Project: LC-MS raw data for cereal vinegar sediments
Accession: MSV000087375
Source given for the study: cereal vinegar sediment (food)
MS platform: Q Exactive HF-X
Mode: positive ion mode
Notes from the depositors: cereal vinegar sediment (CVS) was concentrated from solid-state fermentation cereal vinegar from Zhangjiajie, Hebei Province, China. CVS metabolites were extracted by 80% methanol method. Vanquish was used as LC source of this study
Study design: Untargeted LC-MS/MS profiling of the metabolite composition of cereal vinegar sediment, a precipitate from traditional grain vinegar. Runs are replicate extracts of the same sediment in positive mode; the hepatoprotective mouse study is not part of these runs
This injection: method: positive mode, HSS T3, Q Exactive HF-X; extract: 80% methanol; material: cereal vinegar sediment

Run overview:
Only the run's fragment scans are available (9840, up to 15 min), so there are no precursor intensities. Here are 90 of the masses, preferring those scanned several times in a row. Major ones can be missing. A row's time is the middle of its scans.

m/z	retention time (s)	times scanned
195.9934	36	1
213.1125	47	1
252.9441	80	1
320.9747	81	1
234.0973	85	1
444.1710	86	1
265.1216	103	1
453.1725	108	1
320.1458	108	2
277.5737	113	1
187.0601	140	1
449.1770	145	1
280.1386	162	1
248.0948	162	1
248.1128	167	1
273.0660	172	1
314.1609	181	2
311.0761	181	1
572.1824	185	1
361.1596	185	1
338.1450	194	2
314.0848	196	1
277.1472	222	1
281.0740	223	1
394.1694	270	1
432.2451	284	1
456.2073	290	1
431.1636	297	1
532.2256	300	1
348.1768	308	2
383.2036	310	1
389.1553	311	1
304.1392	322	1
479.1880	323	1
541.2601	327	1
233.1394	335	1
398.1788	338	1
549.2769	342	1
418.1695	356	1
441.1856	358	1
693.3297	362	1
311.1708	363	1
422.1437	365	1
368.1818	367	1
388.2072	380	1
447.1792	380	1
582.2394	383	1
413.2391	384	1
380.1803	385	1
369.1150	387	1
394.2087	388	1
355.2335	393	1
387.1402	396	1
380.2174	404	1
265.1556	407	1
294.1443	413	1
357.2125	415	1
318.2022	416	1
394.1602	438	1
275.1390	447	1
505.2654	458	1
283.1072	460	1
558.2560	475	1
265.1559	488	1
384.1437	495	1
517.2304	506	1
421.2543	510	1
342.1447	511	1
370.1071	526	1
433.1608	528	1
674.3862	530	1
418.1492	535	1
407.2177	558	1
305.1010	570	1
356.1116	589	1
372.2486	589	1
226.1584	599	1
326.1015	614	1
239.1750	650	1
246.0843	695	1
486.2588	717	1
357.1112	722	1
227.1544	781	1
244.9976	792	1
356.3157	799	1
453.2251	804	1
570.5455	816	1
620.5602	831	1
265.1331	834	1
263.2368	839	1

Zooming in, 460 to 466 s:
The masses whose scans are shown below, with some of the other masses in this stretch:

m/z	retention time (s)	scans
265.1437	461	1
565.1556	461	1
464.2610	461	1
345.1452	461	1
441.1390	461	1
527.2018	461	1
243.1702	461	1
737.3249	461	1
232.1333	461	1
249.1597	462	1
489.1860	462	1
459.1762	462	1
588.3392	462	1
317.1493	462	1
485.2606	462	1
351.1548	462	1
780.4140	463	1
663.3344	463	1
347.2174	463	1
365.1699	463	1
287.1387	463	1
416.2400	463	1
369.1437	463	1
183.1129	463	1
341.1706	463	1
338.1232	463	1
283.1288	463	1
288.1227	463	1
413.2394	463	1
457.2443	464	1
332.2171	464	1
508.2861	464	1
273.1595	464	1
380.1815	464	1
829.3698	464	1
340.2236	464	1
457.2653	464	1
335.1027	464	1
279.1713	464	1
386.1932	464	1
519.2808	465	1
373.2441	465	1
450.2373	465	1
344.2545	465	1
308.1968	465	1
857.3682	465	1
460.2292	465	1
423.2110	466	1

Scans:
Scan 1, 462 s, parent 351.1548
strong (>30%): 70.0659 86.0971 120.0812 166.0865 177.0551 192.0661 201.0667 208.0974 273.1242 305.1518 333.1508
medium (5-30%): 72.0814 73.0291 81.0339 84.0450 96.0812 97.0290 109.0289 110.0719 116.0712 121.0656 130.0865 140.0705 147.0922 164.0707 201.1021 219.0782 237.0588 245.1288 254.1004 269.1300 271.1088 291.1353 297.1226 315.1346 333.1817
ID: The ion is C17H23N2O6+. Confidence 0.99.
Fragment ions: 70.0659 C4H8N+ | 72.0814 C4H10N+ | 73.0291 C3H5O2+ | 81.0339 C5H5O+ | 84.0450 C4H6NO+ | 86.0971 C5H12N+ | 96.0812 C6H10N+ | 97.0290 C5H5O2+ | 109.0289 C6H5O2+ | 116.0712 C5H10NO2+ | 120.0812 C8H10N+ | 121.0656 C8H9O+ | 130.0865 C6H12NO2+ | 140.0705 C7H10NO2+ | 147.0922 C9H11N2+ | 164.0707 C9H10NO2+ | 166.0865 C9H12NO2+ | 177.0551 C10H9O3+ | 192.0661 C10H10NO3+ | 201.0667 C11H9N2O2+ | 208.0974 C11H14NO3+ | 219.0782 C11H11N2O3+ | 245.1288 C14H17N2O2+ | 269.1300 C16H17N2O2+ | 271.1088 C15H15N2O3+ | 273.1242 C15H17N2O3+ loss of C2H6O3 | 291.1353 C15H19N2O4+ loss of C2H4O2 | 297.1226 C14H19NO6+• | 305.1518 C16H21N2O4+ loss of CH2O2 | 315.1346 C17H19N2O4+ loss of 2 H2O

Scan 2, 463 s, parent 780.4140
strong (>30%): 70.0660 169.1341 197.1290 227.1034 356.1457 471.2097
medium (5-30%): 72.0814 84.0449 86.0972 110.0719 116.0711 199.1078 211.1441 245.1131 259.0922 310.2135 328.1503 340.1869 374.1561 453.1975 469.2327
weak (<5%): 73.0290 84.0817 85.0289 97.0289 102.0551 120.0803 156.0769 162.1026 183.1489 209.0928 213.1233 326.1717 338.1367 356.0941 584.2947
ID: Ion C36H58N7O12+, likely [M+H]+ of C36H57N7O12; structure open. Confidence 0.97.
Fragment ions: 70.0660 C4H8N+ | 72.0814 C4H10N+ | 84.0449 C4H6NO+ | 85.0289 C4H5O2+ | 86.0972 C5H12N+ | 97.0289 C5H5O2+ | 102.0551 C4H8NO2+ | 110.0719 C5H8N3+ | 116.0711 C5H10NO2+ | 162.1026 C9H12N3+ | 169.1341 C9H17N2O+ | 197.1290 C10H17N2O2+ | 199.1078 C9H15N2O3+ | 227.1034 C10H15N2O4+ | 245.1131 C8H15N5O4+• | 310.2135 C16H28N3O3+ | 374.1561 C27H20NO+ | 471.2097 C20H31N4O9+

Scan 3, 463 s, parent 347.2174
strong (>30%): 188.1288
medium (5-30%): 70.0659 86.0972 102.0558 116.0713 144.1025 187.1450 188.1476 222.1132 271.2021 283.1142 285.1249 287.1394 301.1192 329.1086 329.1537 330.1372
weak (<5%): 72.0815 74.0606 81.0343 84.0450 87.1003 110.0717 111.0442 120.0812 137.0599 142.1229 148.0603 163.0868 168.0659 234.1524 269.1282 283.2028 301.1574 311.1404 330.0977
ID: Ion C16H31N2O6+, likely [M+H]+ of C16H30N2O6; structure open. Confidence 0.98.
Fragment ions: 70.0659 C4H8N+ | 81.0343 C5H5O+ | 86.0972 C5H12N+ | 102.0558 C4H8NO2+ | 116.0713 C5H10NO2+ | 142.1229 C8H16NO+ | 144.1025 C7H14NO2+ | 148.0603 C5H10NO4+ | 163.0868 C9H11N2O+ | 187.1450 C9H19N2O2+ | 188.1288 C9H18NO3+ | 271.2021 C14H27N2O3+ loss of C2H4O3 | 283.2028 C15H27N2O3+ loss of CH2O2 + H2O

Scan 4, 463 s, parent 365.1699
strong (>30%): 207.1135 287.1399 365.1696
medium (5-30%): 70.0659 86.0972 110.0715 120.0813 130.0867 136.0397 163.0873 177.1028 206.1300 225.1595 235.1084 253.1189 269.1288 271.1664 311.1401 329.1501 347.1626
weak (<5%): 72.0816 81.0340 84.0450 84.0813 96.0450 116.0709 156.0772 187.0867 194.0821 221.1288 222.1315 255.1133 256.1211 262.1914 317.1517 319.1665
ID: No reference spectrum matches. Formula candidates: C18H25N2O6+, score 0.70; C13H26ClN6O4+, score 0.17. Top candidate: [M+H]+ of C18H24N2O6. Assuming C18H25N2O6+: peaks explained: 347.1626 C18H23N2O5+, 329.1501 C18H21N2O4+, 317.1517 C17H21N2O4+, 311.1401 C18H19N2O3+, 287.1399 C16H19N2O3+, 269.1288 C16H17N2O2+, 255.1133 C15H15N2O2+, 253.1189 C12H17N2O4+, 235.1084 C12H15N2O3+, 207.1135 C11H15N2O2+, 187.0867 C11H11N2O+, 177.1028 C10H13N2O+, 163.0873 C9H11N2O+, 136.0397 C7H6NO2+, 130.0867 C6H12NO2+, 120.0813 C8H10N+, 86.0972 C5H12N+, 84.0450 C4H6NO+, 72.0816 C4H10N+, 70.0659 C4H8N+. Precursor loses 2 H2O to 329.1501.

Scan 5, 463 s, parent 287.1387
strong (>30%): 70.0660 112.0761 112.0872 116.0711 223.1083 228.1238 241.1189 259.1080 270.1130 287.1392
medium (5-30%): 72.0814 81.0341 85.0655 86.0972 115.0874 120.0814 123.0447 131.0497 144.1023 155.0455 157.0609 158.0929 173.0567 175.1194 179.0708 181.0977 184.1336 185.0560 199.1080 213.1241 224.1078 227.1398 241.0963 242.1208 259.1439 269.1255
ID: The ion is C16H19N2O3+. This scan alone may not settle the call. Confidence 0.93.
Fragment ions: 70.0660 C4H8N+ | 72.0814 C4H10N+ | 81.0341 C5H5O+ | 85.0655 C5H9O+ | 86.0972 C5H12N+ | 112.0761 C6H10NO+ | 115.0874 C5H11N2O+ | 116.0711 C5H10NO2+ | 120.0814 C8H10N+ | 123.0447 C7H7O2+ | 131.0497 C9H7O+ | 144.1023 C7H14NO2+ | 155.0455 C6H7N2O3+ | 157.0609 C6H9N2O3+ | 179.0708 C10H11O3+ | 181.0977 C9H13N2O2+ | 199.1080 C9H15N2O3+ loss of C7H4 | 223.1083 C11H15N2O3+ loss of C5H4 | 224.1078 C15H14NO+ loss of CH5NO2 | 259.1080 C14H15N2O3+ loss of C2H4 | 270.1130 C16H16NO3+ loss of NH3 | 287.1392 precursor

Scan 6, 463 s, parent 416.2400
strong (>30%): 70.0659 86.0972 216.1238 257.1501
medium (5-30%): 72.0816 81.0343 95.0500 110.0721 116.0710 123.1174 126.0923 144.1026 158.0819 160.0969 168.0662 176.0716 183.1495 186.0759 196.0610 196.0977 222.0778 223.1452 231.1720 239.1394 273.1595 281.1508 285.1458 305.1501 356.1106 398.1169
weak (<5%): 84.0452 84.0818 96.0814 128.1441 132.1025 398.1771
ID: Ion C19H34N3O7+, likely [M+H]+ of C19H33N3O7; structure open. Confidence 0.92.
Fragment ions: 70.0659 C4H8N+ | 72.0816 C4H10N+ | 81.0343 C5H5O+ | 84.0452 C4H6NO+ | 84.0818 C5H10N+ | 86.0972 C5H12N+ | 95.0500 C6H7O+ | 96.0814 C6H10N+ | 110.0721 C5H8N3+ | 116.0710 C5H10NO2+ | 123.1174 C9H15+ | 126.0923 C7H12NO+ | 128.1441 C8H18N+ | 132.1025 C6H14NO2+ | 144.1026 C7H14NO2+ | 158.0819 C7H12NO3+ | 160.0969 C7H14NO3+ | 168.0662 C8H10NO3+ | 176.0716 C10H10NO2+ | 183.1495 C10H19N2O+ | 196.0610 C9H10NO4+ | 196.0977 C10H14NO3+ | 216.1238 C10H18NO4+ | 222.0778 C11H12NO4+ | 223.1452 C12H19N2O2+ | 231.1720 C11H23N2O3+ | 239.1394 C12H19N2O3+ | 257.1501 C12H21N2O4+ | 281.1508 C14H21N2O4+ | 285.1458 C13H21N2O5+ | 305.1501 C16H21N2O4+

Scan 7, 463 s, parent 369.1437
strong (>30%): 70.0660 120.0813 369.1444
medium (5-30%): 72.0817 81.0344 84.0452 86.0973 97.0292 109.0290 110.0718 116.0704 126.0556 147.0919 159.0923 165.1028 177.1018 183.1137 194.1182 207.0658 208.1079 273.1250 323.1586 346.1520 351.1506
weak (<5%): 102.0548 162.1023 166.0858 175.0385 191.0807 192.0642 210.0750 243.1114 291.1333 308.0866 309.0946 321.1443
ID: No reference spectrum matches. Formula: undetermined. Small ions: 165.1028 C9H13N2O+, 159.0923 C10H11N2+, 147.0919 C9H11N2+, 126.0556 C6H8NO2+, 120.0813 C8H10N+, 110.0718 C5H8N3+, 109.0290 C6H5O2+, 97.0292 C5H5O2+, 86.0973 C5H12N+, 84.0452 C4H6NO+, 81.0344 C5H5O+, 72.0817 C4H10N+, 70.0660 C4H8N+. Often a marker: 120.0813 (phenylalanine immonium), 110.0718 (histidine immonium), 86.0973 (leucine or isoleucine immonium); isomers are possible.

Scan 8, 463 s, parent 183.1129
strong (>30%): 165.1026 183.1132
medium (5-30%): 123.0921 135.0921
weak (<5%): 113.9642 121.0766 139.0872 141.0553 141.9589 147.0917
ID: The ion is C9H15N2O2+. Confidence 0.99.
Fragment ions: 123.0921 C7H11N2+ loss of C2H4O2 | 135.0921 C8H11N2+ loss of CH4O2 | 139.0872 C7H11N2O+ loss of C2H4O | 165.1026 C9H13N2O+ loss of H2O | 183.1132 precursor

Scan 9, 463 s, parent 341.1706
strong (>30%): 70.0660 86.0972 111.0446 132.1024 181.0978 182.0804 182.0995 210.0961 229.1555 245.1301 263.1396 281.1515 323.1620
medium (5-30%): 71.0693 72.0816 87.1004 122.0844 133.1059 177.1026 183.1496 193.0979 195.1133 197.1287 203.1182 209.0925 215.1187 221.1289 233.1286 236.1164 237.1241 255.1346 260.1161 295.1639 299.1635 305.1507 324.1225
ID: Ion C16H25N2O6+, likely [M+H]+ of C16H24N2O6; structure open. Confidence 0.98.
Fragment ions: 70.0660 C4H8N+ | 72.0816 C4H10N+ | 86.0972 C5H12N+ | 111.0446 C6H7O2+ | 122.0844 C7H10N2+• | 132.1024 C6H14NO2+ | 177.1026 C10H13N2O+ | 181.0978 C9H13N2O2+ | 183.1496 C10H19N2O+ | 193.0979 C10H13N2O2+ | 195.1133 C10H15N2O2+ | 197.1287 C10H17N2O2+ | 203.1182 C12H15N2O+ | 209.0925 C10H13N2O3+ | 215.1187 C13H15N2O+ | 221.1289 C12H17N2O2+ | 229.1555 C11H21N2O3+ | 233.1286 C13H17N2O2+ | 236.1164 C12H16N2O3+• | 237.1241 C12H17N2O3+ | 245.1301 C14H17N2O2+ | 255.1346 C12H19N2O4+ loss of C4H6O2 | 260.1161 C14H16N2O3+• | 263.1396 C14H19N2O3+ loss of C2H6O3 | 281.1515 C14H21N2O4+ loss of C2H4O2 | 305.1507 C16H21N2O4+ loss of 2 H2O | 323.1620 C16H23N2O5+ loss of H2O

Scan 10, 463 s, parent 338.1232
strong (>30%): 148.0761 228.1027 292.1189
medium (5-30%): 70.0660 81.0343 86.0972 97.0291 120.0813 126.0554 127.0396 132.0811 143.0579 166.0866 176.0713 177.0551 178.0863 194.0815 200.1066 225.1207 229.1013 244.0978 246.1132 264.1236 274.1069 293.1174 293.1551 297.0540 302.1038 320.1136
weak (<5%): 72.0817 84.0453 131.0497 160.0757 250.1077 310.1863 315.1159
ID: The ion is C16H20NO7+. Confidence 1.00.
Fragment ions: 70.0660 C4H8N+ | 72.0817 C4H10N+ | 81.0343 C5H5O+ | 84.0453 C4H6NO+ | 86.0972 C5H12N+ | 97.0291 C5H5O2+ | 120.0813 C8H10N+ | 126.0554 C6H8NO2+ | 127.0396 C6H7O3+ | 131.0497 C9H7O+ | 132.0811 C9H10N+ | 148.0761 C9H10NO+ | 160.0757 C10H10NO+ | 166.0866 C9H12NO2+ | 176.0713 C10H10NO2+ | 177.0551 C10H9O3+ | 178.0863 C10H12NO2+ | 194.0815 C10H12NO3+ | 228.1027 C14H14NO2+ | 244.0978 C14H14NO3+ loss of C2H6O4 | 246.1132 C14H16NO3+ loss of C2H4O4 | 250.1077 C13H16NO4+ loss of C3H4O3 | 264.1236 C14H18NO4+ loss of C2H2O3 | 292.1189 C15H18NO5+ loss of CH2O2 | 302.1038 C16H16NO5+ loss of 2 H2O | 320.1136 C16H18NO6+ loss of H2O

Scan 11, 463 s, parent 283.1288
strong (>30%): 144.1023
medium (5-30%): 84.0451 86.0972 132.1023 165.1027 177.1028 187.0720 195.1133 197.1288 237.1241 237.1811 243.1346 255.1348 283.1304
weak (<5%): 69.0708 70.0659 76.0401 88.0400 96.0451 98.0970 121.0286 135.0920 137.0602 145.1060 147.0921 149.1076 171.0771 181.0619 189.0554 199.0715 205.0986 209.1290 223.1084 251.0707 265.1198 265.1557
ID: The ion is C13H19N2O5+. Confidence 0.97.
Fragment ions: 76.0401 C2H6NO2+ | 84.0451 C4H6NO+ | 86.0972 C5H12N+ | 132.1023 C6H14NO2+ | 144.1023 C7H14NO2+ | 165.1027 C9H13N2O+ | 177.1028 C10H13N2O+ | 187.0720 C7H11N2O4+ loss of C6H8O | 189.0554 C11H9O3+ | 195.1133 C10H15N2O2+ loss of C3H4O3 | 197.1288 C10H17N2O2+ loss of C3H2O3 | 199.0715 C8H11N2O4+ loss of C5H8O | 237.1241 C12H17N2O3+ loss of CH2O2 | 255.1348 C12H19N2O4+ loss of CO | 283.1304 precursor

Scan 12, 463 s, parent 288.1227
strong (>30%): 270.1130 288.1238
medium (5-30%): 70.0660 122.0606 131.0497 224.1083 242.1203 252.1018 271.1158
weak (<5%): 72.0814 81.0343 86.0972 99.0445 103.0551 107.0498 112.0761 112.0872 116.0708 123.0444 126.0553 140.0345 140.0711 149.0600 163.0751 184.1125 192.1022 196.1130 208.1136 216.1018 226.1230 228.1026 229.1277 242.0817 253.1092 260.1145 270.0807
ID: Ion C16H18NO4+, likely [M+H]+ of C16H17NO4; structure open. Confidence 0.88.
Fragment ions: 70.0660 C4H8N+ | 81.0343 C5H5O+ | 122.0606 C7H8NO+ | 131.0497 C9H7O+ | 224.1083 C15H14NO+ loss of CH2O2 + H2O | 270.1130 C16H16NO3+ loss of H2O | 288.1238 precursor

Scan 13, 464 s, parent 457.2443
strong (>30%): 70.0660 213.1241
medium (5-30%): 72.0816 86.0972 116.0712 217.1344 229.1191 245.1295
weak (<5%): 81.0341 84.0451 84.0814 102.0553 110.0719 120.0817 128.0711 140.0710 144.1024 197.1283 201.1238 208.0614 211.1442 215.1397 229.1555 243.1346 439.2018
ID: The ion is C24H33N4O5+. Confidence 1.00.
Fragment ions: 70.0660 C4H8N+ | 72.0816 C4H10N+ | 86.0972 C5H12N+ | 116.0712 C5H10NO2+ | 213.1241 C10H17N2O3+ | 217.1344 C13H17N2O+ | 229.1191 C10H17N2O4+ | 245.1295 C14H17N2O2+

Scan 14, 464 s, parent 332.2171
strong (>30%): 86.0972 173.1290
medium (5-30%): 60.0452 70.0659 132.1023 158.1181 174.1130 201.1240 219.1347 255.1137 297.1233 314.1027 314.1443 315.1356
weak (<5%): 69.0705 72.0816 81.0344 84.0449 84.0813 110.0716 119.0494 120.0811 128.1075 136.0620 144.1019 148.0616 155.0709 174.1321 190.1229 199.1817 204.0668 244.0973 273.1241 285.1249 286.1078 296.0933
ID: Ion C15H30N3O5+, likely [M+H]+ of C15H29N3O5; structure open. Confidence 0.98.
Fragment ions: 60.0452 C2H6NO+ | 70.0659 C4H8N+ | 81.0344 C5H5O+ | 86.0972 C5H12N+ | 132.1023 C6H14NO2+ | 136.0620 C4H10NO4+ | 158.1181 C8H16NO2+ | 173.1290 C8H17N2O2+ | 174.1130 C8H16NO3+ | 201.1240 C9H17N2O3+ | 219.1347 C9H19N2O4+

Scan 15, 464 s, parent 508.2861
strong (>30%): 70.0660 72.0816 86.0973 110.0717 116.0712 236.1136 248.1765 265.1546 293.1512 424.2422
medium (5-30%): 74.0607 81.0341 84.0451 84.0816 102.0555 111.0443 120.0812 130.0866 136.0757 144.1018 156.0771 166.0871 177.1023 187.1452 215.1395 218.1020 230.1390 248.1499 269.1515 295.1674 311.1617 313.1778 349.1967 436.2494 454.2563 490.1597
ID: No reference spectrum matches. Formula: undetermined. Precursor loses 3 H2O to 454.2563. Small ions: 166.0871 C9H12NO2+, 156.0771 C6H10N3O2+, 130.0866 C6H12NO2+, 120.0812 C8H10N+, 116.0712 C5H10NO2+, 111.0443 C6H7O2+, 110.0717 C5H8N3+, 102.0555 C4H8NO2+, 86.0973 C5H12N+, 84.0816 C5H10N+, 84.0451 C4H6NO+, 81.0341 C5H5O+, 74.0607 C3H8NO+, 72.0816 C4H10N+, 70.0660 C4H8N+. Often a marker: 120.0812 (phenylalanine immonium), 110.0717 (histidine immonium), 86.0973 (leucine or isoleucine immonium); isomers are possible.

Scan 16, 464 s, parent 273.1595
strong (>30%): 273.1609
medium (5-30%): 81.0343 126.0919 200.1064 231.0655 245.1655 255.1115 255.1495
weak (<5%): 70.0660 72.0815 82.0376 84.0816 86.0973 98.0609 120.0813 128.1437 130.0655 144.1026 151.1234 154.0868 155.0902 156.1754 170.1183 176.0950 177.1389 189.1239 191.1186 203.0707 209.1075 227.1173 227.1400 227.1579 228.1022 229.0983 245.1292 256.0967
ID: The ion is C16H21N2O2+. Another ion of the same compound would help confirm this. Confidence 0.94.
Fragment ions: 70.0660 C4H8N+ | 72.0815 C4H10N+ | 81.0343 C5H5O+ | 84.0816 C5H10N+ | 86.0973 C5H12N+ | 98.0609 C5H8NO+ | 120.0813 C8H10N+ | 126.0919 C7H12NO+ | 130.0655 C9H8N+ | 144.1026 C7H14NO2+ | 151.1234 C9H15N2+ | 154.0868 C8H12NO2+ | 170.1183 C9H16NO2+ | 176.0950 C10H12N2O+• | 177.1389 C11H17N2+ loss of C5H4O2 | 191.1186 C11H15N2O+ loss of C5H6O | 209.1075 C14H13N2+ | 228.1022 C14H14NO2+ loss of C2H7N | 229.0983 C13H13N2O2+ loss of C3H8 | 245.1292 C14H17N2O2+ loss of C2H4 | 245.1655 C15H21N2O+ loss of CO | 255.1495 C16H19N2O+ loss of H2O | 273.1609 precursor

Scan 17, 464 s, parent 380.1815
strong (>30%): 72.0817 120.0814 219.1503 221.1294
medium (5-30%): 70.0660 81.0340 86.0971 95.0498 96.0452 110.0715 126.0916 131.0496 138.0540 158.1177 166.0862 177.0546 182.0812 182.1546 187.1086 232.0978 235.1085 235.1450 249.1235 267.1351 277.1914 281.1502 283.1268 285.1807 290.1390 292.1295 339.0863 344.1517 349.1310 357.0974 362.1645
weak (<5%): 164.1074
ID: Ion C18H26N3O6+, likely [M+H]+ of C18H25N3O6; structure open. Confidence 0.98.
Fragment ions: 70.0660 C4H8N+ | 72.0817 C4H10N+ | 81.0340 C5H5O+ | 86.0971 C5H12N+ | 95.0498 C6H7O+ | 96.0452 C5H6NO+ | 110.0715 C5H8N3+ | 120.0814 C8H10N+ | 126.0916 C7H12NO+ | 131.0496 C9H7O+ | 158.1177 C8H16NO2+ | 164.1074 C10H14NO+ | 166.0862 C9H12NO2+ | 177.0546 C10H9O3+ | 182.0812 C9H12NO3+ | 182.1546 C11H20NO+ | 187.1086 C8H15N2O3+ | 219.1503 C13H19N2O+ | 221.1294 C12H17N2O2+ | 232.0978 C13H14NO3+ | 235.1085 C12H15N2O3+ | 235.1450 C13H19N2O2+ | 267.1351 C13H19N2O4+ | 277.1914 C16H25N2O2+ | 281.1502 C14H21N2O4+ loss of C4H5NO2 | 290.1390 C16H20NO4+ loss of C2H6N2O2

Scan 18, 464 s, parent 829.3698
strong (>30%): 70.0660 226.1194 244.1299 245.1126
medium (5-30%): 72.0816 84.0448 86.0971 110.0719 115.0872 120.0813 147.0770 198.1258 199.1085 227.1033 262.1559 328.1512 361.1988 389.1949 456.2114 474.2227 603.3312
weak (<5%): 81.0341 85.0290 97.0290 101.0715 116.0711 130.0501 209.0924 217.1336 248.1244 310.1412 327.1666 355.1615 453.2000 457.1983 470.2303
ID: Tentative composition C38H53N8O13+. Confidence 0.56.
Fragment ions: 70.0660 C4H8N+ | 72.0816 C4H10N+ | 84.0448 C4H6NO+ | 85.0290 C4H5O2+ | 86.0971 C5H12N+ | 101.0715 C4H9N2O+ | 110.0719 C5H8N3+ | 115.0872 C5H11N2O+ | 116.0711 C5H10NO2+ | 120.0813 C8H10N+ | 147.0770 C5H11N2O3+ | 199.1085 C9H15N2O3+ | 209.0924 C10H13N2O3+ | 226.1194 C10H16N3O3+ | 227.1033 C10H15N2O4+ | 244.1299 C10H18N3O4+ | 262.1559 C14H20N3O2+ | 310.1412 C14H20N3O5+ | 328.1512 C14H22N3O6+ | 456.2114 C19H30N5O8+

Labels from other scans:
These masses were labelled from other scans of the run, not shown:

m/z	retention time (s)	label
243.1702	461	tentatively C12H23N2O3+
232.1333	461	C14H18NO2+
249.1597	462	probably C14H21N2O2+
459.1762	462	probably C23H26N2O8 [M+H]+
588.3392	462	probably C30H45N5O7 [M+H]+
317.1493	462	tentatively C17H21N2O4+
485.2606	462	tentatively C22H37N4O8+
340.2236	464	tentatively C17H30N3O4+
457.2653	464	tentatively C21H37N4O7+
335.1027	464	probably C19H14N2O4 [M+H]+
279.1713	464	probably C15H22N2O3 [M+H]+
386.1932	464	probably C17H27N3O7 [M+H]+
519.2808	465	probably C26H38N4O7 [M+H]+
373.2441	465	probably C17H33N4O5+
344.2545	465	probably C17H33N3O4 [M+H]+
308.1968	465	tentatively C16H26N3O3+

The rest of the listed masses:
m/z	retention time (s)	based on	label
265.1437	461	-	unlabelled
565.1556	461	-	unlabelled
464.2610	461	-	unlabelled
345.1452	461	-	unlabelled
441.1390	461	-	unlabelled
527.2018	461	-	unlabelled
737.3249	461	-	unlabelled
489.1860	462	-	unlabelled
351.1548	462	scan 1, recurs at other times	C17H23N2O6+ (perhaps background, or a peak's tail)
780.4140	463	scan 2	probably C36H57N7O12 [M+H]+
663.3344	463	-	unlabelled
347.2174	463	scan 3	probably C16H30N2O6 [M+H]+
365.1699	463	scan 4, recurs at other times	unlabelled (perhaps background, or a peak's tail)
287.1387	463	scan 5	probably C16H19N2O3+
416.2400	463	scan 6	probably C19H33N3O7 [M+H]+
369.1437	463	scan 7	unlabelled
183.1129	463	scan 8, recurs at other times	C9H15N2O2+ (perhaps background, or a peak's tail)
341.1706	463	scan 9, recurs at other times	probably C16H24N2O6 [M+H]+ (perhaps background, or a peak's tail)
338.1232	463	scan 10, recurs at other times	C16H20NO7+ (perhaps background, or a peak's tail)
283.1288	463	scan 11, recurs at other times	C13H19N2O5+ (perhaps background, or a peak's tail)
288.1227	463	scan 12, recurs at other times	probably C16H17NO4 [M+H]+ (perhaps background, or a peak's tail)
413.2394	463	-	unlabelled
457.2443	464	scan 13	C24H33N4O5+
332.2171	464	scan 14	probably C15H29N3O5 [M+H]+
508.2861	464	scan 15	unlabelled
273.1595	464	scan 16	probably C16H21N2O2+
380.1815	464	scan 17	probably C18H25N3O6 [M+H]+
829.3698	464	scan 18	tentatively C38H53N8O13+
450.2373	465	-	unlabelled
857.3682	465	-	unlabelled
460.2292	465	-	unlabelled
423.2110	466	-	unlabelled